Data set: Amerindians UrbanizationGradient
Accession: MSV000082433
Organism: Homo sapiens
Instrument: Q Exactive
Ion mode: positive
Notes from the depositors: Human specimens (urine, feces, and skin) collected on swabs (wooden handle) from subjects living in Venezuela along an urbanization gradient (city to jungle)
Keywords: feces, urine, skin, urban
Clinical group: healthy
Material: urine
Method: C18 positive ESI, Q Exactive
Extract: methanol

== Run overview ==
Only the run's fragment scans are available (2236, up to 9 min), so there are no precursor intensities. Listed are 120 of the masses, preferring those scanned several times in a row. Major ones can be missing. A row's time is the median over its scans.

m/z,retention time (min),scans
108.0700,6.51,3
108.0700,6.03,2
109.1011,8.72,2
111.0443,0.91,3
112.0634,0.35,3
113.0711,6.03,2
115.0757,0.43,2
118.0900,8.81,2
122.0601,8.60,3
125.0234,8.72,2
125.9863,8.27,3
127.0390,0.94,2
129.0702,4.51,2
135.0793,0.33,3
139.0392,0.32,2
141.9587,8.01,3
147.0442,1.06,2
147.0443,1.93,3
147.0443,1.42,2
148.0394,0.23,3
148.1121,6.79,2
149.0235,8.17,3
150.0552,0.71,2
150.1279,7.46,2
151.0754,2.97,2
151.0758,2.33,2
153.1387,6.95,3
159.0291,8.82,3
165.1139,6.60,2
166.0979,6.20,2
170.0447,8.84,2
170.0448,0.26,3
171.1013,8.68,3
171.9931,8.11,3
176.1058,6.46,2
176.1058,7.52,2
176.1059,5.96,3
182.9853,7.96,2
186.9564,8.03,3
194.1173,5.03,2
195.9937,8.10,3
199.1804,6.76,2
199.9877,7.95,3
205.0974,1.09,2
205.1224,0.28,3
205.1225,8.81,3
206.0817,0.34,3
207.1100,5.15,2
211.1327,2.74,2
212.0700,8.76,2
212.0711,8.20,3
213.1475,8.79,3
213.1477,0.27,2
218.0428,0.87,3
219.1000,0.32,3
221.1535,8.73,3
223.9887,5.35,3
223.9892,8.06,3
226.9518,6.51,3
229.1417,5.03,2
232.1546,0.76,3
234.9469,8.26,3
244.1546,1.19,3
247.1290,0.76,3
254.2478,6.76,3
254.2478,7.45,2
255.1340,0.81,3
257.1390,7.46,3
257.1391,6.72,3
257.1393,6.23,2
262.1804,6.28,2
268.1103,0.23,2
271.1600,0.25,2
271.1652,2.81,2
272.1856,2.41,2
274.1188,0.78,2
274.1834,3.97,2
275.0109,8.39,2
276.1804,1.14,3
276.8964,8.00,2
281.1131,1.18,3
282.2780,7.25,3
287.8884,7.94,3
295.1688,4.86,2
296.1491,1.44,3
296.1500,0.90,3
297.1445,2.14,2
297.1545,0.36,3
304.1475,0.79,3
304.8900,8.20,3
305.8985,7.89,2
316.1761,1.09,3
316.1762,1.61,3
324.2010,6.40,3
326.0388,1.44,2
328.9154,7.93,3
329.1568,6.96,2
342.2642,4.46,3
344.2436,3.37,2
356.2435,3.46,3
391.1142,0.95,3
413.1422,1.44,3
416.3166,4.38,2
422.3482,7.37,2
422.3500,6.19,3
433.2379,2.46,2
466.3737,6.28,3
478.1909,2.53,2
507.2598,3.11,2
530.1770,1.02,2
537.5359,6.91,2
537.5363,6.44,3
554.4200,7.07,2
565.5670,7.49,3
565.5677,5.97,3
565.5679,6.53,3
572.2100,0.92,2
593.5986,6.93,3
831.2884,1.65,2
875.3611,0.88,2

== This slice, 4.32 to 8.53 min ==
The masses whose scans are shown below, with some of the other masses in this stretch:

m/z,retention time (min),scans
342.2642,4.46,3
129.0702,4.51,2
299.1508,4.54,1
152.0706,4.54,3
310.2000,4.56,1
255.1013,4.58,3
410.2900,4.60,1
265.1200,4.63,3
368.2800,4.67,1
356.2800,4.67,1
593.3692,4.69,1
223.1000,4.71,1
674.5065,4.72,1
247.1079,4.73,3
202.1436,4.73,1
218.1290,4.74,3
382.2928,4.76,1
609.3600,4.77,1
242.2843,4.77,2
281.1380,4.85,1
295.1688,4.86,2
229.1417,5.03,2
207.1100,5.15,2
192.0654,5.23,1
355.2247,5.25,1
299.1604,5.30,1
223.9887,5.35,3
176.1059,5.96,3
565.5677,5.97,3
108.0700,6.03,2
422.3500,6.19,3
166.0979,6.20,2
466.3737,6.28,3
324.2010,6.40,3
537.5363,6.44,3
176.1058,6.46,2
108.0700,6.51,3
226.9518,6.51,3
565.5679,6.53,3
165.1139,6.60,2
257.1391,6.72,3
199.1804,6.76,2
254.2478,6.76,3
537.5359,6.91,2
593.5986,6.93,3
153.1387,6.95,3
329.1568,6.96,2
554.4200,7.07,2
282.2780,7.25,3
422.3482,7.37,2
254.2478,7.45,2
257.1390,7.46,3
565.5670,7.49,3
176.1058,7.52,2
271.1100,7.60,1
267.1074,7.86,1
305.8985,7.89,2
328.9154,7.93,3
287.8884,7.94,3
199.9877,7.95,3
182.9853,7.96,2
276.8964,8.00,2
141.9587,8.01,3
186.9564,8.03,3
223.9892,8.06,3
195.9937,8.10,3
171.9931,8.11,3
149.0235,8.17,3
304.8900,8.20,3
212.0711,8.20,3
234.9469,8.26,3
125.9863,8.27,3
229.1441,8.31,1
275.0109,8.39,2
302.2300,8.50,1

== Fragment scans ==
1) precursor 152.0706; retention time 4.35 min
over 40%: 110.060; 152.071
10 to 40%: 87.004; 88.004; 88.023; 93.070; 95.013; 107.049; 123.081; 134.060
Composition C8H10NO2+; not identified further. Estimated probability 1.00.
Fragment ions:
- 152.071: precursor
- 134.060: C8H8NO+ (H2O lost)
- 110.060: C6H8NO+ (C2H2O lost)
- 107.049: C7H7O+ (CH3NO lost)
- 95.013: C5H3O2+ (C3H7N lost)
- 93.070: C7H9+ (CHNO2 lost)
Structure candidates for C8H9NO2 [M+H]+, most likely first:
- 10% Acetaminophen, CC(=O)Nc1ccc(O)cc1
- 90% other

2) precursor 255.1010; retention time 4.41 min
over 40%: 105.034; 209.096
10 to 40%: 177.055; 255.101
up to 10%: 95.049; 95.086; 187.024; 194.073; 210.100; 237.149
C16H14O3, [M+H]+: Ketoprofen or an isomer (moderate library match). c1ccccc1C(=O)c1cccc(C(C)C(=O)O)c1. Belongs to Benzene and substituted derivatives.
Fragment ions:
- 255.101: precursor
- 209.096: C15H13O+ (CH2O2 lost)
- 177.055: C10H9O3+ (C6H6 lost)
- 105.034: C7H5O+ (C9H10O2 lost)

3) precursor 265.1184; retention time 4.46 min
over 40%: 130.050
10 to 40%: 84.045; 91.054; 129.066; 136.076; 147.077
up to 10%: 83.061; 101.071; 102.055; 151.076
Neutral formula C13H16N2O4 ([M+H]+); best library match Phenylacetylglutamine, SMILES NC(=O)CCC(NC(=O)Cc1ccccc1)C(=O)O. Class: Organic acids and derivatives > Carboxylic acids and derivatives.
Fragment ions:
- 147.077: C5H11N2O3+ (C8H6O lost)
- 136.076: C8H10NO+ (C5H7NO3 lost)
- 130.050: C5H8NO3+ (C8H9NO lost)
- 129.066: C5H9N2O2+ (C8H8O2 lost)
- 102.055: C4H8NO2+ (C9H9NO2 lost)
- 101.071: C4H9N2O+ (C9H8O3 lost)
- 91.054: C7H7+ benzyl/tropylium
- 84.045: C4H6NO+ (C9H11NO3 lost)
- 83.061: C4H7N2+ (C9H10O4 lost)

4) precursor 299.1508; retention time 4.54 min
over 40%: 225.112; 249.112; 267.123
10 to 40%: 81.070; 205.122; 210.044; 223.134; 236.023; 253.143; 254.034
Likely formula C15H22O6 ([M+H]+, ion C15H23O6+). Estimated probability 0.99.
Fragment ions:
- 267.123: C14H19O5+ (CH4O lost)
- 253.143: C14H21O4+ (CH2O2 lost)
- 249.112: C14H17O4+
- 225.112: C12H17O4+ (C3H6O2 lost)
- 223.134: C13H19O3+ (C2H4O3 lost)
- 205.122: C13H17O2+ (C2H6O4 lost)
- 81.070: C6H9+

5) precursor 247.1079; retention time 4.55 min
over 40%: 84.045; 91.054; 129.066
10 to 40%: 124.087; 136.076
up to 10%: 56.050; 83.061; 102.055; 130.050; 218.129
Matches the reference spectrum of Antineoplaston A10. Formula C13H14N2O3, ion [M+H]+, structure O=C1CCC(NC(=O)Cc2ccccc2)C(=O)N1. Belongs to Organic acids and derivatives / Carboxylic acids and derivatives.
Fragment ions:
- 136.076: C8H10NO+ (C5H5NO2 lost)
- 129.066: C5H9N2O2+ (C8H6O lost)
- 91.054: C7H7+ benzyl/tropylium
- 84.045: C4H6NO+ (C9H9NO2 lost)
- 83.061: C4H7N2+ (C9H8O3 lost)
- 56.050: C3H6N+ (C10H9NO3 lost)

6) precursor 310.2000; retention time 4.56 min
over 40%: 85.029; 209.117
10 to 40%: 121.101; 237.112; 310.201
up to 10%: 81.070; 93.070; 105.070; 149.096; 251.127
Level 3: CAR 10:3 | C17H27NO4 | [M+H]+.
Fragment ions:
- 310.201: precursor
- 251.127: C14H19O4+ (C3H9N lost)
- 237.112: C13H17O4+ (C4H11N lost)
- 209.117: C12H17O3+ (C5H11NO lost)
- 149.096: C10H13O+ (C7H15NO3 lost)
- 121.101: C9H13+ (C8H15NO4 lost)
- 105.070: C8H9+
- 93.070: C7H9+
- 85.029: C4H5O2+
- 81.070: C6H9+

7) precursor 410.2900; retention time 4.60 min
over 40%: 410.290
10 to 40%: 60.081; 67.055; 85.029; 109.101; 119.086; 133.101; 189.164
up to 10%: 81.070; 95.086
[M+H]+ of CAR 16:3;O, C23H39NO5 (rule-based lipid annotation).
Fragment ions:
- 410.290: precursor
- 189.164: C14H21+
- 133.101: C10H13+
- 119.086: C9H11+
- 109.101: C8H13+
- 95.086: C7H11+
- 85.029: C4H5O2+
- 81.070: C6H9+
- 67.055: C5H7+
- 60.081: C3H10N+

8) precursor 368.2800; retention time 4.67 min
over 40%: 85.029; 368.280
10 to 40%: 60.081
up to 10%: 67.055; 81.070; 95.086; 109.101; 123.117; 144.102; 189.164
Level 3: CAR 14:2 | C21H37NO4 | [M+H]+.
Fragment ions:
- 368.280: precursor
- 189.164: C14H21+ (C7H17NO4 lost)
- 85.029: C4H5O2+
- 81.070: C6H9+
- 60.081: C3H10N+

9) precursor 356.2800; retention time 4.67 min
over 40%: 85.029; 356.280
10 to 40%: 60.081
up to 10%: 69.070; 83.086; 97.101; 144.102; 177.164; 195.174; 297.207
acylcarnitine; CAR 13:1; C20H37NO4; [M+H]+.
Fragment ions:
- 356.280: precursor
- 297.207: C17H29O4+ (C3H9N lost)
- 144.102: C7H14NO2+
- 97.101: C7H13+
- 85.029: C4H5O2+
- 83.086: C6H11+
- 69.070: C5H9+
- 60.081: C3H10N+

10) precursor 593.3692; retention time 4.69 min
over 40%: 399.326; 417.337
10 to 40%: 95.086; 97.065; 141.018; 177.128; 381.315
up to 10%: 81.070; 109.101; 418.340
Likely formula C33H52O9 ([M+H]+, ion C33H53O9+). Estimated probability 0.97. Class: Steroids and steroid derivatives.
Fragment ions:
- 417.337: C27H45O3+ (C6H8O6 lost)
- 399.326: C27H43O2+ (C6H10O7 lost)
- 381.315: C27H41O+
- 177.128: C12H17O+
- 141.018: C6H5O4+
- 109.101: C8H13+
- 97.065: C6H9O+
- 95.086: C7H11+
- 81.070: C6H9+

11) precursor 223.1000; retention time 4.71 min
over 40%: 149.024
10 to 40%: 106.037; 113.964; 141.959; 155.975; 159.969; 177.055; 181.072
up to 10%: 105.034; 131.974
Not annotated.

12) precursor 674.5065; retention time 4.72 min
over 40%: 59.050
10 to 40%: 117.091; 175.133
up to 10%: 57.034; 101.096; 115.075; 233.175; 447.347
PPG (11), CC(O)COC(C)COC(C)COC(C)COC(C)COC(C)COC(C)COC(C)COC(C)COC(C)COC(C)CO; C33H68O12, [M+NH4]+. No standard was run. Estimated probability 0.94. Class: Organooxygen compounds.
Fragment ions:
- 175.133: C9H19O3+
- 117.091: C6H13O2+
- 59.050: C3H7O+
- 57.034: C3H5O+
Structure candidates for C33H68O12 [M+NH4]+, most likely first:
- 94% PPG (11), CC(O)COC(C)COC(C)COC(C)COC(C)COC(C)COC(C)COC(C)COC(C)COC(C)COC(C)CO
- 6% other

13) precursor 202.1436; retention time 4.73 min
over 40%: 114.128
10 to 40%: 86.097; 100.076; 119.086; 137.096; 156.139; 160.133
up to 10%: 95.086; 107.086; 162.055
Likely formula C10H19NO3 ([M+H]+, ion C10H20NO3+). Estimated probability 0.99. Class: Carboxylic acids and derivatives.
Fragment ions:
- 160.133: C8H18NO2+ (C2H2O lost)
- 156.139: C9H18NO+ (CH2O2 lost)
- 137.096: C9H13O+
- 119.086: C9H11+
- 114.128: C7H16N+ (C3H4O3 lost)
- 107.086: C8H11+
- 100.076: C5H10NO+ (C5H10O2 lost)
- 95.086: C7H11+ (C3H9NO3 lost)
- 86.097: C5H12N+ (C5H8O3 lost)
Structure candidates for C10H19NO3 [M+H]+, most likely first:
- 44% N-Acetylaminooctanoic acid, CCCCCCC(NC(C)=O)C(=O)O
- 56% other

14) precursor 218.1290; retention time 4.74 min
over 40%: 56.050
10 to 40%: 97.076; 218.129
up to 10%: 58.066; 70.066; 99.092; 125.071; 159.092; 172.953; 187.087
[M+H]+ of Noramidopyrine (C12H15N3O); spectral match. CNc1c(C)n(C)n(-c2ccccc2)c1=O. Belongs to Organoheterocyclic compounds > Azoles.
Fragment ions:
- 218.129: precursor
- 159.092: C10H11N2+ (C2H5NO lost)
- 97.076: C5H9N2+ (C7H7NO lost)
- 70.066: C4H8N+ (C8H8N2O lost)
- 58.066: C3H8N+ (C9H8N2O lost)
- 56.050: C3H6N+ (C9H10N2O lost)

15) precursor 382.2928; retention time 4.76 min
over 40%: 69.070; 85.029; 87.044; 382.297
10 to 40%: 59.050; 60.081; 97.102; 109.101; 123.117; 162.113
Ion formula probably C22H40NO4+. Estimated probability 0.80.
Fragment ions:
- 382.297: precursor
- 162.113: C7H16NO3+
- 123.117: C9H15+
- 109.101: C8H13+
- 97.102: C7H13+
- 87.044: C4H7O2+
- 85.029: C4H5O2+
- 69.070: C5H9+
- 60.081: C3H10N+
- 59.050: C3H7O+

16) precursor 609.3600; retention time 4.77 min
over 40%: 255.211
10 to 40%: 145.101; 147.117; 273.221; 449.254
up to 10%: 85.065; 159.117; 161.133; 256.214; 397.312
Likely formula C33H52O10 ([M+H]+, ion C33H53O10+). Estimated probability 0.98. Class: Steroids and steroid derivatives.
Fragment ions:
- 449.254: C25H37O7+ (C8H16O3 lost)
- 273.221: C19H29O+
- 255.211: C19H27+
- 147.117: C11H15+
- 145.101: C11H13+

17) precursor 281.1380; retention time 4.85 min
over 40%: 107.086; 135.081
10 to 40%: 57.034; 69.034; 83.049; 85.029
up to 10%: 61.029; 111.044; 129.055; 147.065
Composition C15H21O5+; not identified further. Estimated probability 1.00.
Fragment ions:
- 147.065: C6H11O4+ (C9H10O lost)
- 135.081: C9H11O+ (C6H10O4 lost)
- 129.055: C6H9O3+ (C9H12O2 lost)
- 111.044: C6H7O2+ (C9H14O3 lost)
- 107.086: C8H11+ (C7H10O5 lost)
- 85.029: C4H5O2+ (C11H16O3 lost)
- 83.049: C5H7O+ (C10H14O4 lost)
- 69.034: C4H5O+
- 61.029: C2H5O2+
- 57.034: C3H5O+
Structure candidates for C15H22O6 [M+H-H2O]+, most likely first:
- 27% Cc1ccc(C2OC(CO)C(O)C(C(O)CO)O2)cc1C
- 9% Cc1ccc(C2OCC(O)C(C(O)C(O)CO)O2)cc1C
- 7% Cc1ccc(C2OCC(O)C(C(O)C(O)CO)O2)c(C)c1
- 57% other

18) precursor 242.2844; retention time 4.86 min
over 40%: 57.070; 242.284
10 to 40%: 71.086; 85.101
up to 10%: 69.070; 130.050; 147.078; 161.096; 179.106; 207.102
Composition C16H36N+; not identified further. Estimated probability 1.00. Class: Organonitrogen compounds.
Fragment ions:
- 242.284: precursor
- 85.101: C6H13+ (C10H23N lost)
- 71.086: C5H11+ (C11H25N lost)
- 57.070: C4H9+ (C12H27N lost)

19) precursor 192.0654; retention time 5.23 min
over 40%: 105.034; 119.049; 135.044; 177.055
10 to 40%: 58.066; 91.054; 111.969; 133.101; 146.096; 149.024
Likely formula C10H9NO3 ([M+H]+, ion C10H10NO3+). Estimated probability 0.77.
Fragment ions:
- 149.024: C8H5O3+ (C2H5N lost)
- 135.044: C8H7O2+ (C2H3NO lost)
- 119.049: C8H7O+ (C2H3NO2 lost)
- 105.034: C7H5O+ (C3H5NO2 lost)
- 91.054: C7H7+ (C3H3NO3 lost)

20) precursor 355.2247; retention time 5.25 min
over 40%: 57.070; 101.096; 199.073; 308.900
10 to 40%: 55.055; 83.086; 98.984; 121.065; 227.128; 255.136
Likely formula C16H35O6P ([M+H]+, ion C16H36O6P+). This scan alone may not settle the call. Estimated probability 0.84.
Fragment ions:
- 255.136: C10H24O5P+ (C6H12O lost)
- 199.073: C6H16O5P+ (C10H20O lost)
- 121.065: C8H9O+
- 101.096: C6H13O+
- 98.984: H4O4P+
- 83.086: C6H11+
- 57.070: C4H9+
- 55.055: C4H7+
Structure candidates for C16H35O6P [M+H]+, most likely first:
- 17% CCCCOCCOP(=O)(OCCCC)OCCOCCCC (in silico)
- 83% other

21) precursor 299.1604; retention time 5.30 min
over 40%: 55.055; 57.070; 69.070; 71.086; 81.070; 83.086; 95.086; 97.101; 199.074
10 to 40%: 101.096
[M+H]+ of C12H27O6P, probably Bis(2-butoxyethyl) hydrogen phosphate, CCCCOCCOP(=O)(O)OCCOCCCC. Estimated probability 0.75. Class: Organic phosphoric acids and derivatives.
Fragment ions:
- 199.074: C6H16O5P+ (C6H12O lost)
- 101.096: C6H13O+ (C6H15O5P lost)
- 97.101: C7H13+
- 95.086: C7H11+
- 83.086: C6H11+
- 81.070: C6H9+
- 71.086: C5H11+
- 69.070: C5H9+
- 57.070: C4H9+
- 55.055: C4H7+
Structure candidates for C12H27O6P [M+H]+, most likely first:
- 75% Bis(2-butoxyethyl) hydrogen phosphate, CCCCOCCOP(=O)(O)OCCOCCCC
- 5% bis[2-(2-methylpropoxy)ethyl] hydrogen phosphate, CC(C)COCCOP(=O)(O)OCCOCC(C)C
- 20% other

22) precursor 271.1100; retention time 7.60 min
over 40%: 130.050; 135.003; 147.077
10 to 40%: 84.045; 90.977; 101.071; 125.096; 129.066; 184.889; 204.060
Fragments with one fitting formula: 147.077 C5H11N2O3+, 130.050 C5H8NO3+, 129.066 C5H9N2O2+, 125.096 C8H13O+, 101.071 C4H9N2O+, 84.045 C4H6NO+. Often a marker: 84.045 (glutamate or glutamine fragment); isomers are possible.

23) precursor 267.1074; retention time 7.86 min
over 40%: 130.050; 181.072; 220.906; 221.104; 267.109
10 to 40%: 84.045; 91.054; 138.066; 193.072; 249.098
[M+H]+ of C11H14N4O4; best candidate, uncertain: 1-(3-carboxypropyl)-3,7-dimethylxanthine, Cn1cnc2c1c(=O)n(CCCC(=O)O)c(=O)n2C. Estimated probability 0.55. Class: Imidazopyrimidines.
Fragment ions:
- 267.109: precursor
- 249.098: C11H13N4O3+ (H2O lost)
- 221.104: C10H13N4O2+ (CH2O2 lost)
- 193.072: C8H9N4O2+ (C3H6O2 lost)
- 181.072: C7H9N4O2+ (C4H6O2 lost)
- 138.066: C6H8N3O+ (C5H7NO3 lost)
- 130.050: C5H8NO3+ (C6H7N3O lost)
- 91.054: C7H7+ (C4H8N4O4 lost)
- 84.045: C4H6NO+ (C7H9N3O3 lost)
Structure candidates for C11H14N4O4 [M+H]+, most likely first:
- 55% 1-(3-carboxypropyl)-3,7-dimethylxanthine, Cn1cnc2c1c(=O)n(CCCC(=O)O)c(=O)n2C
- 45% other

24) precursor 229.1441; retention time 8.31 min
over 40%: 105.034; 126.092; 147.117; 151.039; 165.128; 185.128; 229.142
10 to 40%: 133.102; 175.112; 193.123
Tentatively the lipid FA 12:2;O2 (C12H20O4, [M+H]+). Estimated probability 0.66.
Fragment ions:
- 229.142: precursor
- 193.123: C12H17O2+ (2 H2O lost)
- 175.112: C12H15O+ (3 H2O lost)
- 165.128: C11H17O+ (CH2O2 + H2O lost)
- 147.117: C11H15+
- 133.102: C10H13+
- 105.034: C7H5O+

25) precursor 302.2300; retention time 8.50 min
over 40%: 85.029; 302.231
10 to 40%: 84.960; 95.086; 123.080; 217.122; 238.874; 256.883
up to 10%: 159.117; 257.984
Fragments with one fitting formula: 95.086 C7H11+, 85.029 C4H5O2+.

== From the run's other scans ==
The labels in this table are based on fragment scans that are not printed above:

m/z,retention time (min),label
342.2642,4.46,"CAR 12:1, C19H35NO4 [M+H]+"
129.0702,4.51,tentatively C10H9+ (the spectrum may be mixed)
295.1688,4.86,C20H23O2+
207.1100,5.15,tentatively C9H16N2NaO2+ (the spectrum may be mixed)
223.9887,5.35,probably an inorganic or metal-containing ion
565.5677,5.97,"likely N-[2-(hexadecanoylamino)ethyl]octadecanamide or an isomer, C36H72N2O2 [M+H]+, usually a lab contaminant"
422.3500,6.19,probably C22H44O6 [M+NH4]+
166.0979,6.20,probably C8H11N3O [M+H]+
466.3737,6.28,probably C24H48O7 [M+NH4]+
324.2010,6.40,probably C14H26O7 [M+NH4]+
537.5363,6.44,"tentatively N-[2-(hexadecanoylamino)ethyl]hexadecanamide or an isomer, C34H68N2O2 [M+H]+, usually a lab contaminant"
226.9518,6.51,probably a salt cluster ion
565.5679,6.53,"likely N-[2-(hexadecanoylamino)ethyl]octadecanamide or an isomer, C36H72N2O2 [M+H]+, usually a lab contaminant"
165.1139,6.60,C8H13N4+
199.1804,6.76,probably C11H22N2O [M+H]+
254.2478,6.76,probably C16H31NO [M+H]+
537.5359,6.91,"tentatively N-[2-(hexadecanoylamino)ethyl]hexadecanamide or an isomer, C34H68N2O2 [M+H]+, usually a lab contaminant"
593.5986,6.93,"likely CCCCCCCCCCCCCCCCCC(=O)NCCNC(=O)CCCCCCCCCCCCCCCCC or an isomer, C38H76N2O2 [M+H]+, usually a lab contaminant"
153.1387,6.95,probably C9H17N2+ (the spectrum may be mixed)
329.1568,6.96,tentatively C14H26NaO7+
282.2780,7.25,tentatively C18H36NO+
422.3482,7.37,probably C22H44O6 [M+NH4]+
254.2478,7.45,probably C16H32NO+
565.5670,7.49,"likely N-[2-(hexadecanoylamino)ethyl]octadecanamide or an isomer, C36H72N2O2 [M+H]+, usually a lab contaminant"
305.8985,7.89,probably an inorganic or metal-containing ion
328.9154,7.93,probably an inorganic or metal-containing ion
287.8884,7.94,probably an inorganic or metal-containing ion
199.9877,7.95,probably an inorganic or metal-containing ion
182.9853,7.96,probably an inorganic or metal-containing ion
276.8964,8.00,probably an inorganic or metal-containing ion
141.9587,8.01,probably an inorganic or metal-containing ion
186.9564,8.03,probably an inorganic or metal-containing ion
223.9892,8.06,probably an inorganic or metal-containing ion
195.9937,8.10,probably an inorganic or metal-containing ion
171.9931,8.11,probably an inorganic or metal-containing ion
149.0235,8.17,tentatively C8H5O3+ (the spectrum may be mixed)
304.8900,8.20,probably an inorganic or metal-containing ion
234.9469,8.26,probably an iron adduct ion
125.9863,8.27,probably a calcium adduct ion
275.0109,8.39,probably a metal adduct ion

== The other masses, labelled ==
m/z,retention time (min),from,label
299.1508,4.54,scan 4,probably C15H22O6 [M+H]+
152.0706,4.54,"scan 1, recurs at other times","C8H10NO2+ (perhaps background, or a peak's tail)"
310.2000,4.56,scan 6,"CAR 10:3, C17H27NO4 [M+H]+"
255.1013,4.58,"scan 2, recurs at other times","tentatively Ketoprofen or an isomer, C16H14O3 [M+H]+ (perhaps background, or a peak's tail)"
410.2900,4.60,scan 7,"CAR 16:3;O, C23H39NO5 [M+H]+"
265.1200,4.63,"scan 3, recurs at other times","putatively Phenylacetylglutamine, C13H16N2O4 [M+H]+ (perhaps background, or a peak's tail)"
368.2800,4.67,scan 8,"CAR 14:2, C21H37NO4 [M+H]+"
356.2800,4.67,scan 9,"CAR 13:1, C20H37NO4 [M+H]+"
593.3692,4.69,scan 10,probably C33H52O9 [M+H]+
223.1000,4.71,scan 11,unassigned
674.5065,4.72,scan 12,"PPG (11), C33H68O12 [M+NH4]+, usually a lab contaminant"
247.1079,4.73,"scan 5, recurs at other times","putatively Antineoplaston A10, C13H14N2O3 [M+H]+ (perhaps background, or a peak's tail)"
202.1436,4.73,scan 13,probably C10H19NO3 [M+H]+
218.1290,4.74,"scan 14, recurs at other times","putatively Noramidopyrine, C12H15N3O [M+H]+ (perhaps background, or a peak's tail)"
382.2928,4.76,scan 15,tentatively C22H40NO4+
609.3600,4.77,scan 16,probably C33H52O10 [M+H]+
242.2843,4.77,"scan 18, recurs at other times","C16H36N+ (perhaps background, or a peak's tail)"
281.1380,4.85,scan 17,C15H21O5+
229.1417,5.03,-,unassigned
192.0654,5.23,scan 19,probably C10H9NO3 [M+H]+
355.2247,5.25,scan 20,probably C16H35O6P [M+H]+
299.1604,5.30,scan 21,"likely Bis(2-butoxyethyl) hydrogen phosphate, C12H27O6P [M+H]+, usually a lab contaminant"
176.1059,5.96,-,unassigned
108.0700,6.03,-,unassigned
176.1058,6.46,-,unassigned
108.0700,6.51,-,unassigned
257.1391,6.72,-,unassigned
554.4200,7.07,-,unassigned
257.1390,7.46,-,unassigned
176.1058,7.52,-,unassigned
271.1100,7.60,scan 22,unassigned
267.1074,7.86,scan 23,"tentatively 1-(3-carboxypropyl)-3,7-dimethylxanthine, C11H14N4O4 [M+H]+"
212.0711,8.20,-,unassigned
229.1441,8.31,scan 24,"tentatively FA 12:2;O2, C12H20O4 [M+H]+"
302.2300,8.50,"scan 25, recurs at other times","unassigned (perhaps background, or a peak's tail)"